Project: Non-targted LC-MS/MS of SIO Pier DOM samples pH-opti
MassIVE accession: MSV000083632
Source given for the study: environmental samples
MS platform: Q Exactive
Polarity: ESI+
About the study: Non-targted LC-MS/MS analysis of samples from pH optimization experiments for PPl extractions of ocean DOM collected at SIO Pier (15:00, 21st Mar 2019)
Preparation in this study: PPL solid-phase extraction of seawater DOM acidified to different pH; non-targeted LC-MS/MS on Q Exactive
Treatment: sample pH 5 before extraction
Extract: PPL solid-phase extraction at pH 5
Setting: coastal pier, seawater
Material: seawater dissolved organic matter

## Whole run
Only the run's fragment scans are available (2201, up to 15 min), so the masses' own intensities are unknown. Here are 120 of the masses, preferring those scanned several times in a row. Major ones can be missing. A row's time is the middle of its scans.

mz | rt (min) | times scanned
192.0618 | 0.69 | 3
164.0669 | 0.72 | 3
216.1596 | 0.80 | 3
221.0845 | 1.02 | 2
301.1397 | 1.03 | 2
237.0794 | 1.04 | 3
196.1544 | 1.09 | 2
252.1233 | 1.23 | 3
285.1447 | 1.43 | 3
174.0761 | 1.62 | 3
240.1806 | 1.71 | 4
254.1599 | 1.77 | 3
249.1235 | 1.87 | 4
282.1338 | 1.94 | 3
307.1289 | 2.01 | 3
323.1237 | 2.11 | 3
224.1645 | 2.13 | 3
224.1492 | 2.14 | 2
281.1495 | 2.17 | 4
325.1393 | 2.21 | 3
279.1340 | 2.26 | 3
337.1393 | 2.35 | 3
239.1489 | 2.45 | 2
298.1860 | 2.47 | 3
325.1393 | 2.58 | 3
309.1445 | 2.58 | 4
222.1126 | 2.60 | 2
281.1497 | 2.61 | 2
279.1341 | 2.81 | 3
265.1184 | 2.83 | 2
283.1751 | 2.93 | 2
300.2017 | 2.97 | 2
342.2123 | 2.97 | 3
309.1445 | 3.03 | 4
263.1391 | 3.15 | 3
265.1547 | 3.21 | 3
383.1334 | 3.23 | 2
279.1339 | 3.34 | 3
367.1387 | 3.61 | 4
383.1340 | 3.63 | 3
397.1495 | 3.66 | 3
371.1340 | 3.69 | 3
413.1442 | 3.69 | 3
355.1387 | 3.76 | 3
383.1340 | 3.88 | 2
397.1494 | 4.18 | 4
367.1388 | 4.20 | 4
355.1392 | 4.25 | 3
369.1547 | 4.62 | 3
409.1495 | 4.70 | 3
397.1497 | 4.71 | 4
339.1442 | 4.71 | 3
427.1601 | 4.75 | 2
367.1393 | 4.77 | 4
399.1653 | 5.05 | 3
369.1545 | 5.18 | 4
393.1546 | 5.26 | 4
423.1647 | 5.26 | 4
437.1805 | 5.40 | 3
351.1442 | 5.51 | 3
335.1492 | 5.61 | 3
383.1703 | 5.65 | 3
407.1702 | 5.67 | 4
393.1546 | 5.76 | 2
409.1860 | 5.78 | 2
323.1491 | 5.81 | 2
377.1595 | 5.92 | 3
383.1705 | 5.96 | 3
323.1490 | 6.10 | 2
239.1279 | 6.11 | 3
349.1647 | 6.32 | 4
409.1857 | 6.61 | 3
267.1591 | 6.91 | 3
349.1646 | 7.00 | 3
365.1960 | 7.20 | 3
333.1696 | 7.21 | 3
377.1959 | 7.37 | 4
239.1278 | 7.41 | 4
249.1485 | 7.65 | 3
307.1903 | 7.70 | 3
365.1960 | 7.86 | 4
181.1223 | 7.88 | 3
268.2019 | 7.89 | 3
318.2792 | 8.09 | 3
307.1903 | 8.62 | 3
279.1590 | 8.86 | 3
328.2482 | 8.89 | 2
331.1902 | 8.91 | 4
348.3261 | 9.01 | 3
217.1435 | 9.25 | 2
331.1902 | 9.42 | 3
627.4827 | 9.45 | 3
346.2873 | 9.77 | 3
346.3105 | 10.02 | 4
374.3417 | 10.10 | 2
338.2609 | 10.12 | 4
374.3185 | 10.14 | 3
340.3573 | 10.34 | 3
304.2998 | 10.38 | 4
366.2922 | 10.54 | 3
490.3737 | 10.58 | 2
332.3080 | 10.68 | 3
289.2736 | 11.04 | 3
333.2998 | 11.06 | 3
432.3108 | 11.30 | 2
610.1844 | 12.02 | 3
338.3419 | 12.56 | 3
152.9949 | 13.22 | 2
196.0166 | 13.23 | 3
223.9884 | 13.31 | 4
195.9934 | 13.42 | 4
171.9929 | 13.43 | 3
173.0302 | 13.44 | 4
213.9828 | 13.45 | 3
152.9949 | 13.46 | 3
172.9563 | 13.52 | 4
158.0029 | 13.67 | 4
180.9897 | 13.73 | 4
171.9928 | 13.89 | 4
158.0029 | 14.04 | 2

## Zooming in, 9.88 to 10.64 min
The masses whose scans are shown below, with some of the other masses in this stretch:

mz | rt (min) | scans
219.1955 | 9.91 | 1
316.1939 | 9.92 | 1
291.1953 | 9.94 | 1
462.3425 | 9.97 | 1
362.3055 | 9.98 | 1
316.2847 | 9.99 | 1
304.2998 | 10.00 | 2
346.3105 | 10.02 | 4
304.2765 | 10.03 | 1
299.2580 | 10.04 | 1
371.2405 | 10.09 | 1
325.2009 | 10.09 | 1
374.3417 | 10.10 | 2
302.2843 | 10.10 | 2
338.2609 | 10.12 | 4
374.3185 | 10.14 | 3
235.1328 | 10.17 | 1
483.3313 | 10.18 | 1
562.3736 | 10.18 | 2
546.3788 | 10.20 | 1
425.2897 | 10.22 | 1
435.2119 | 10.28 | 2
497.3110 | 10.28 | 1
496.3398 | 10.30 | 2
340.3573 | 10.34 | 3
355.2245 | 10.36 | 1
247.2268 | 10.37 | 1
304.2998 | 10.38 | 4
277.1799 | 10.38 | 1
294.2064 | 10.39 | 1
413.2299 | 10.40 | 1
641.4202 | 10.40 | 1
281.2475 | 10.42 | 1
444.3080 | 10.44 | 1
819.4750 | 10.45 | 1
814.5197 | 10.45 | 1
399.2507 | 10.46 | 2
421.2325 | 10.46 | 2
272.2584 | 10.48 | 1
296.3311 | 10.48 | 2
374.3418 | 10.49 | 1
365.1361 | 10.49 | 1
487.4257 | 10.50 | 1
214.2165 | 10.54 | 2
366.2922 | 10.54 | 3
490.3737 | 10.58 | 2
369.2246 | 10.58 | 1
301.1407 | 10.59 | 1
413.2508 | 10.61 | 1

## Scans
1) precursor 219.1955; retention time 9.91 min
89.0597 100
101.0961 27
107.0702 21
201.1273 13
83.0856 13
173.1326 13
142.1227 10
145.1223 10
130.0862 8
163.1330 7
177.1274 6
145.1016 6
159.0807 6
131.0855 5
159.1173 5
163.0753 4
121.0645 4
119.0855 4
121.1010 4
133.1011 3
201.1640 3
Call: Tentatively 1-[2-(2-butoxyethoxy)ethoxy]butane, CCCCOCCOCCOCCCC or a related isomer (C12H26O3, [M+H]+). Confidence 0.51. Likely class: Organooxygen compounds.
Annotated peaks: 83.0856 C6H11+; 101.0961 C6H13O+; 107.0702 C4H11O3+; 145.1223 C8H17O2+; 163.1330 C8H19O3+

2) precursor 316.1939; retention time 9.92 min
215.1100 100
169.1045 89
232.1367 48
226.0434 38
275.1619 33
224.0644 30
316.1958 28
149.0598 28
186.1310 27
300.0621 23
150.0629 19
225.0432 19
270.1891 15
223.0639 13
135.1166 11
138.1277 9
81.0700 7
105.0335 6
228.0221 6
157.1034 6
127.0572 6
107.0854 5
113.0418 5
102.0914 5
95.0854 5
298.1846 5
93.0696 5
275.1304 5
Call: Ion C16H30NO3S+, likely [M+H]+ of C16H29NO3S; structure open. Confidence 0.89.
Annotated peaks: 81.0700 C6H9+; 93.0696 C7H9+; 95.0854 C7H11+; 102.0914 C5H12NO+; 105.0335 C7H5O+; 107.0854 C8H11+; 113.0418 C6H9S+; 127.0572 C7H11S+; 135.1166 C10H15+; 138.1277 C9H16N+; 149.0598 C9H9O2+; 169.1045 C10H17S+; 186.1310 C10H20NS+; 215.1100 C11H19O2S+; 232.1367 C11H22NO2S+; 270.1891 C15H28NOS+; 316.1958 precursor

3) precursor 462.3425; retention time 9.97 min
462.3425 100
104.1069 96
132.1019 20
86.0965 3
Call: Tentatively LDGCC 14:0, CCCCCCCCCCCCCC(=O)OCC(O)COC(OCC[N+](C)(C)C)C(=O)[O-] or a related isomer (C24H47NO7, [M+H]+). Confidence 0.63.
Annotated peaks: 104.1069 C5H14NO+; 132.1019 C6H14NO2+; 462.3425 precursor

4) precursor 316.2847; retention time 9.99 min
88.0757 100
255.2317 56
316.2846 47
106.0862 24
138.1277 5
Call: Likely N,N-bis(2-hydroxyethyl)tetradecanamide, CCCCCCCCCCCCCC(=O)N(CCO)CCO or a close isomer (C18H37NO3, [M+H]+). Confidence 0.71. Likely class: Fatty Acyls.
Annotated peaks: 88.0757 C4H10NO+; 106.0862 C4H12NO2+; 138.1277 C9H16N+; 255.2317 C16H31O2+; 316.2846 precursor

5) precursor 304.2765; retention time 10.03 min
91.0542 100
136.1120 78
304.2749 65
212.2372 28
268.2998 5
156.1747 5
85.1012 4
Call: Ion formula probably C18H39ClN+.

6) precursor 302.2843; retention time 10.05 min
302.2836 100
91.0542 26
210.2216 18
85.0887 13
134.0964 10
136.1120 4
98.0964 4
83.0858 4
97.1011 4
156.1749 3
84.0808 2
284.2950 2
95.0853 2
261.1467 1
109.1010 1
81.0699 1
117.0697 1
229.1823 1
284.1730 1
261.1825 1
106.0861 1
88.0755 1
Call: Ion C21H36N+, likely [M]+ of C21H36N; structure open. Confidence 0.88.
Annotated peaks: 81.0699 C6H9+; 83.0858 C6H11+; 84.0808 C5H10N+; 91.0542 C7H7+; 95.0853 C7H11+; 97.1011 C7H13+; 98.0964 C6H12N+; 109.1010 C8H13+; 134.0964 C9H12N+; 136.1120 C9H14N+; 156.1749 C10H22N+; 210.2216 C14H28N+; 302.2836 precursor
Candidates for C21H36N [M]+, with the chance of each: 21% CCCCCCCCCC=CC[N+](C)(C)Cc1ccccc1 (in silico); 79% not listed

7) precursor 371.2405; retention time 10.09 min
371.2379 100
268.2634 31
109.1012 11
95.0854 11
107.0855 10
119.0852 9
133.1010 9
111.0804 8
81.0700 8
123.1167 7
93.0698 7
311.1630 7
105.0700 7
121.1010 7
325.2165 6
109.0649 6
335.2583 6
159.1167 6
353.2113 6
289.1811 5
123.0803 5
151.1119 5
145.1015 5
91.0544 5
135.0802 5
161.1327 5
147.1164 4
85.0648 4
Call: Low-mass fragments fit 161.1327 C12H17+, 159.1167 C12H15+, 151.1119 C10H15O+, 147.1164 C11H15+, 145.1015 C11H13+, 135.0802 C9H11O+, 133.1010 C10H13+, 123.1167 C9H15+, 123.0803 C8H11O+, 121.1010 C9H13+, 119.0852 C9H11+, 111.0804 C7H11O+, 109.1012 C8H13+, 109.0649 C7H9O+, 107.0855 C8H11+, 105.0700 C8H9+, 95.0854 C7H11+, 93.0698 C7H9+, 91.0544 C7H7+, 85.0648 C5H9O+, 81.0700 C6H9+. Commonly read as 91.0544 (benzyl or tropylium), though other structures fit. No formula scored well. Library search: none.

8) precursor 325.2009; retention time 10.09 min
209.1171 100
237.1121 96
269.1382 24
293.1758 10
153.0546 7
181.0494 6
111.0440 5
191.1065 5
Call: Ion C18H29O5+, likely [M+H]+ of C18H28O5; structure open. Confidence 0.83.
Annotated peaks: 111.0440 C6H7O2+; 153.0546 C8H9O3+; 181.0494 C9H9O4+; 191.1065 C12H15O2+; 209.1171 C12H17O3+; 237.1121 C13H17O4+; 269.1382 C14H21O5+

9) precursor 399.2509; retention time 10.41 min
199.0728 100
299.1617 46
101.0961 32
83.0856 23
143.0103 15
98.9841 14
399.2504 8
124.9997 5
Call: Level 2: Tri(butoxyethyl)phosphate | C18H39O7P | [M+H]+ | CCCCOCCOP(=O)(OCCOCCCC)OCCOCCCC.
Annotated peaks: 83.0856 C6H11+; 98.9841 H4O4P+; 101.0961 C6H13O+ (piece *CCOCCCC); 124.9997 C2H6O4P+; 143.0103 C2H8O5P+; 199.0728 C6H16O5P+; 299.1617 C12H28O6P+ (piece *OP(=O)(OCCOCCCC)OCCOCCCC); 399.2504 precursor

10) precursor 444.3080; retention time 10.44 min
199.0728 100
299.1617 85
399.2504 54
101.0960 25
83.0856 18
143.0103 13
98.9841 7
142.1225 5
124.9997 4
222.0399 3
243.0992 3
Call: Ion C20H47NO7P+, likely [M+NH4]+ of C20H43O7P; structure open. Confidence 0.85.
Annotated peaks: 83.0856 C6H11+; 98.9841 H4O4P+; 101.0960 C6H13O+; 143.0103 C2H8O5P+; 199.0728 C6H16O5P+; 299.1617 C12H28O6P+; 399.2504 C18H40O7P+
Candidates for C20H43O7P [M+NH4]+, with the chance of each: 10% CCCCCCOCCOP(=O)(OCCOCCCC)OCCOCCCC (in silico); 90% not listed

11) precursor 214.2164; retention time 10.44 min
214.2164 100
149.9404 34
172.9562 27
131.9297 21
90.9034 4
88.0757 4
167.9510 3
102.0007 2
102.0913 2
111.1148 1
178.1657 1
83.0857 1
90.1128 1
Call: Reads as inorganic or metal-containing ion. Confidence 0.80.

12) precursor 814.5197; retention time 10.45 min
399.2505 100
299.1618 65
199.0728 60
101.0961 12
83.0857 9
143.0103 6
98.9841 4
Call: Elutes with scan 9, and together they fit one molecule, C18H39O7P, as [M+H]+ there and [2M+NH4]+ here. Likely Tri(butoxyethyl)phosphate, CCCCOCCOP(=O)(OCCOCCCC)OCCOCCCC (C18H39O7P, [2M+NH4]+). Another ion of the same compound would help confirm this. Confidence 0.76.
Annotated peaks: 83.0857 C6H11+; 101.0961 C6H13O+ (piece *CCOCCCC); 143.0103 C2H8O5P+; 199.0728 C6H16O5P+; 299.1618 C12H28O6P+ (piece *OP(=O)(OCCOCCCC)OCCOCCCC); 399.2505 C18H40O7P+

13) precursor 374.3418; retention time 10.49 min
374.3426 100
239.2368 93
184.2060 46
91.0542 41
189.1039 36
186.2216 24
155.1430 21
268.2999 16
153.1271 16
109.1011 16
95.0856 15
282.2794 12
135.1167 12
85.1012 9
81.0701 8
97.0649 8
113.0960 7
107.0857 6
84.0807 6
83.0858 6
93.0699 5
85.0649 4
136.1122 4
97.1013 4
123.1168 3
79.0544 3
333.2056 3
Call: Ion C25H44NO+, likely [M]+ of C25H44NO; structure open. Confidence 0.71. Likely class: Benzene and substituted derivatives.
Annotated peaks: 81.0701 C6H9+; 83.0858 C6H11+; 84.0807 C5H10N+; 85.0649 C5H9O+; 85.1012 C6H13+; 91.0542 C7H7+; 93.0699 C7H9+; 95.0856 C7H11+; 97.0649 C6H9O+; 97.1013 C7H13+; 107.0857 C8H11+; 109.1011 C8H13+; 113.0960 C7H13O+; 135.1167 C10H15+; 136.1122 C9H14N+; 153.1271 C10H17O+; 155.1430 C10H19O+; 184.2060 C12H26N+; 186.2216 C12H28N+; 239.2368 C16H31O+; 268.2999 C18H38N+; 282.2794 C18H36NO+; 374.3426 precursor

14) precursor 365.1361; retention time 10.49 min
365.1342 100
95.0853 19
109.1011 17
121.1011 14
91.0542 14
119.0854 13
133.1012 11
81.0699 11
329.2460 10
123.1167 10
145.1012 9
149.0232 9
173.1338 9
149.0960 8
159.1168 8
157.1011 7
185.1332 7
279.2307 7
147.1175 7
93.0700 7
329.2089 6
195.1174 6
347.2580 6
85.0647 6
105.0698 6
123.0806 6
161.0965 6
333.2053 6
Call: Low-mass fragments fit 159.1168 C12H15+, 157.1011 C12H13+, 149.0960 C10H13O+, 145.1012 C11H13+, 133.1012 C10H13+, 123.1167 C9H15+, 123.0806 C8H11O+, 121.1011 C9H13+, 119.0854 C9H11+, 109.1011 C8H13+, 105.0698 C8H9+, 95.0853 C7H11+, 93.0700 C7H9+, 91.0542 C7H7+, 85.0647 C5H9O+, 81.0699 C6H9+. Commonly read as 91.0542 (benzyl or tropylium), though other structures fit. Ranked ion formulas (unconfirmed): C20H20F3O3+ 0.47. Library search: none.

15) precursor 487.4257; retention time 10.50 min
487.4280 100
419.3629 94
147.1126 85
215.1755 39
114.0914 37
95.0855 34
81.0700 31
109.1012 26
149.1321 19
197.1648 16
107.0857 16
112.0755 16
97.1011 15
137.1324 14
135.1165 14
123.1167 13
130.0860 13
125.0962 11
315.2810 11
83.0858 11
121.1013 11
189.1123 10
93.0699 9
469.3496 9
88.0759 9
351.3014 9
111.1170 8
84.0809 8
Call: Ion formula probably C31H55N2O2+. Confidence 0.89.
Annotated peaks: 81.0700 C6H9+; 83.0858 C6H11+; 84.0809 C5H10N+; 88.0759 C4H10NO+; 93.0699 C7H9+; 95.0855 C7H11+; 97.1011 C7H13+; 107.0857 C8H11+; 109.1012 C8H13+; 111.1170 C8H15+; 112.0755 C6H10NO+; 114.0914 C6H12NO+; 121.1013 C9H13+; 123.1167 C9H15+; 125.0962 C8H13O+; 130.0860 C6H12NO2+; 135.1165 C10H15+; 137.1324 C10H17+; 147.1126 C6H15N2O2+; 149.1321 C11H17+; 197.1648 C11H21N2O+; 215.1755 C11H23N2O2+; 351.3014 C21H39N2O2+; 419.3629 C26H47N2O2+; 487.4280 precursor

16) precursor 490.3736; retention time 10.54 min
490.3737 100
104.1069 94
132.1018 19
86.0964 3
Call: Likely LDGCC 16:0, CCCCCCCCCCCCCCCC(=O)OCC(O)COC(OCC[N+](C)(C)C)C(=O)[O-] or a close isomer (C26H51NO7, [M+H]+). Confidence 0.84.
Annotated peaks: 104.1069 C5H14NO+; 132.1018 C6H14NO2+; 490.3737 precursor

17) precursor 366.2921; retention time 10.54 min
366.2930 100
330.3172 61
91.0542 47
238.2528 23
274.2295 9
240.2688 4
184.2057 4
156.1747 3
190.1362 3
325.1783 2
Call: Ion C23H41ClN+, likely [M+H]+ of C23H40ClN; structure open. Confidence 0.94. Likely class: Benzene and substituted derivatives.
Annotated peaks: 91.0542 C7H7+; 156.1747 C10H22N+; 184.2057 C12H26N+; 190.1362 C10H21ClN+; 238.2528 C16H32N+; 240.2688 C16H34N+; 274.2295 C16H33ClN+; 366.2930 precursor

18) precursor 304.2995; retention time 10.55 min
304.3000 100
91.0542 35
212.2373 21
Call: Ion C21H38N+, likely [M]+ of C21H38N; structure open. Confidence 0.86. Likely class: Benzene and substituted derivatives.
Annotated peaks: 91.0542 C7H7+; 212.2373 C14H30N+; 304.3000 precursor

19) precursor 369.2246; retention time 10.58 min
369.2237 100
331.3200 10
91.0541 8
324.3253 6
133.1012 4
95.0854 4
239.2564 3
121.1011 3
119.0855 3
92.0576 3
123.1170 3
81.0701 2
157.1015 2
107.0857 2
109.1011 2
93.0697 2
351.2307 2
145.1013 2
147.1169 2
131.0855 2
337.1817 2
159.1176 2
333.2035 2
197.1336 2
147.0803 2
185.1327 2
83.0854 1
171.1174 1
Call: Ion formula probably C18H34NaO6+. The call may need more than this one scan. Confidence 0.70.
Annotated peaks: 81.0701 C6H9+; 83.0854 C6H11+; 91.0541 C7H7+; 93.0697 C7H9+; 95.0854 C7H11+; 107.0857 C8H11+; 109.1011 C8H13+; 119.0855 C9H11+; 121.1011 C9H13+; 123.1170 C9H15+; 131.0855 C10H11+; 133.1012 C10H13+; 145.1013 C11H13+; 147.0803 C10H11O+; 147.1169 C11H15+; 157.1015 C12H13+; 159.1176 C12H15+; 171.1174 C13H15+; 185.1327 C14H17+; 369.2237 precursor

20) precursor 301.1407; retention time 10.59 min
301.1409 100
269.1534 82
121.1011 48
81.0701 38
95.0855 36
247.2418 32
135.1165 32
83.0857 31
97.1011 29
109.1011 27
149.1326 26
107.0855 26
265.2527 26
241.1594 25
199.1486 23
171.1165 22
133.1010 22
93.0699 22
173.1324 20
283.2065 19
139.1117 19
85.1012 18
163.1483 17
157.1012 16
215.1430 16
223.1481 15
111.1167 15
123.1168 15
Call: Ion C16H22NaO4+, likely [M+Na]+ of C16H22O4; structure open. Confidence 0.91.
Annotated peaks: 81.0701 C6H9+; 83.0857 C6H11+; 85.1012 C6H13+; 93.0699 C7H9+; 95.0855 C7H11+; 97.1011 C7H13+; 107.0855 C8H11+; 109.1011 C8H13+; 111.1167 C8H15+; 121.1011 C9H13+; 123.1168 C9H15+; 133.1010 C10H13+; 135.1165 C10H15+; 139.1117 C9H15O+; 149.1326 C11H17+; 157.1012 C12H13+; 163.1483 C12H19+; 171.1165 C13H15+; 173.1324 C13H17+; 199.1486 C15H19+; 215.1430 C15H19O+; 301.1409 precursor

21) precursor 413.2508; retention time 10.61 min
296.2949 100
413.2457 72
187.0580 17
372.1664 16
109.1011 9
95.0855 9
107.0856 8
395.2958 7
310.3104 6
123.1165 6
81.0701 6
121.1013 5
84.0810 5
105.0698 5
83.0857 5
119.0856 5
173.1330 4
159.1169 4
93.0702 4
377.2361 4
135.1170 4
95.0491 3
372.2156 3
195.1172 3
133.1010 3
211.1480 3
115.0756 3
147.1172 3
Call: Low-mass fragments fit 123.1165 C9H15+, 121.1013 C9H13+, 109.1011 C8H13+, 107.0856 C8H11+, 95.0855 C7H11+, 81.0701 C6H9+. No formula scored well. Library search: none.

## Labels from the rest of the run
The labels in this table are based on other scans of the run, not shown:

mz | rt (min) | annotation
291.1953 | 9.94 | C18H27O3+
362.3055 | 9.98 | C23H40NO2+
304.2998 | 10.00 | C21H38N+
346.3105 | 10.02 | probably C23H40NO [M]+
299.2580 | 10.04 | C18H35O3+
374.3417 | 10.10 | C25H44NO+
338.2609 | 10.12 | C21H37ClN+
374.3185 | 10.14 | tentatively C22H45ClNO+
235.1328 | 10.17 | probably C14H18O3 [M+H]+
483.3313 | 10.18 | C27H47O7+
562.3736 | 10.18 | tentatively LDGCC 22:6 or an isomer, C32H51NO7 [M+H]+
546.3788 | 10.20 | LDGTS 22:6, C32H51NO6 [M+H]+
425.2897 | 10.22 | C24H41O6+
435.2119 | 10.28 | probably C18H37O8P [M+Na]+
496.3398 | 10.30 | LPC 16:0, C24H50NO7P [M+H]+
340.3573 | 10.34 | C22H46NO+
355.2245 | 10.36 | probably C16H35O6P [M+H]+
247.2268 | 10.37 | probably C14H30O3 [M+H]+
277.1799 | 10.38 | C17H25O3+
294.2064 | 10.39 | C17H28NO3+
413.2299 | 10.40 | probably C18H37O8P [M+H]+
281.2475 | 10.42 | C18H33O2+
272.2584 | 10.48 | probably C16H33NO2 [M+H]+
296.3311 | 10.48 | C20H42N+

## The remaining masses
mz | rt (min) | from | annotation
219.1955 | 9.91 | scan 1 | tentatively 1-[2-(2-butoxyethoxy)ethoxy]butane or an isomer, C12H26O3 [M+H]+, usually a lab contaminant
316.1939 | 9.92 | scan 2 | probably C16H29NO3S [M+H]+
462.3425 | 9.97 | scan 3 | tentatively LDGCC 14:0 or an isomer, C24H47NO7 [M+H]+
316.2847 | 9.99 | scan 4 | likely N,N-bis(2-hydroxyethyl)tetradecanamide or an isomer, C18H37NO3 [M+H]+, usually a lab contaminant
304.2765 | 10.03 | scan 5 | tentatively C18H39ClN+
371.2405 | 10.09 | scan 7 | unknown
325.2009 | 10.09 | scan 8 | probably C18H28O5 [M+H]+
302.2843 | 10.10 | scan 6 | probably C21H36N [M]+
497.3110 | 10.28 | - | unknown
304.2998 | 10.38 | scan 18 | probably C21H38N [M]+
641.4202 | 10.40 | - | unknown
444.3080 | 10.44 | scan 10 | probably C20H43O7P [M+NH4]+
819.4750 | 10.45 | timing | probably [2M+Na]+ of the molecule that gives 399.2507 (putatively Tri(butoxyethyl)phosphate), usually a lab contaminant
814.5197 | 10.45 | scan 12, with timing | probably [2M+NH4]+ of the molecule that gives 399.2507 (putatively Tri(butoxyethyl)phosphate), usually a lab contaminant
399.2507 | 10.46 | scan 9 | putatively Tri(butoxyethyl)phosphate, C18H39O7P [M+H]+, usually a lab contaminant
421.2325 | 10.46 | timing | probably [M+Na]+ of the molecule that gives 399.2507 (putatively Tri(butoxyethyl)phosphate), usually a lab contaminant
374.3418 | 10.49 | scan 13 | probably C25H44NO [M]+
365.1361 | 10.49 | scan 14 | unknown
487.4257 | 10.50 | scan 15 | tentatively C31H55N2O2+
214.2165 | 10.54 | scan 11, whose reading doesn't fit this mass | unknown
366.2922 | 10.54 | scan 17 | probably C23H40ClN [M+H]+
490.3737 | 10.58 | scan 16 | likely LDGCC 16:0 or an isomer, C26H51NO7 [M+H]+
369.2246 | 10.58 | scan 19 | tentatively C18H34NaO6+
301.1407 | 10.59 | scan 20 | probably C16H22O4 [M+Na]+
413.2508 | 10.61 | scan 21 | unknown

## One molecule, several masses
- At 10.46 min, 4 masses probably come from one molecule, putatively Tri(butoxyethyl)phosphate (C18H39O7P), usually a lab contaminant: 399.2507 [M+H]+, 421.2325 [M+Na]+, 819.4750 [2M+Na]+ and 814.5197 [2M+NH4]+.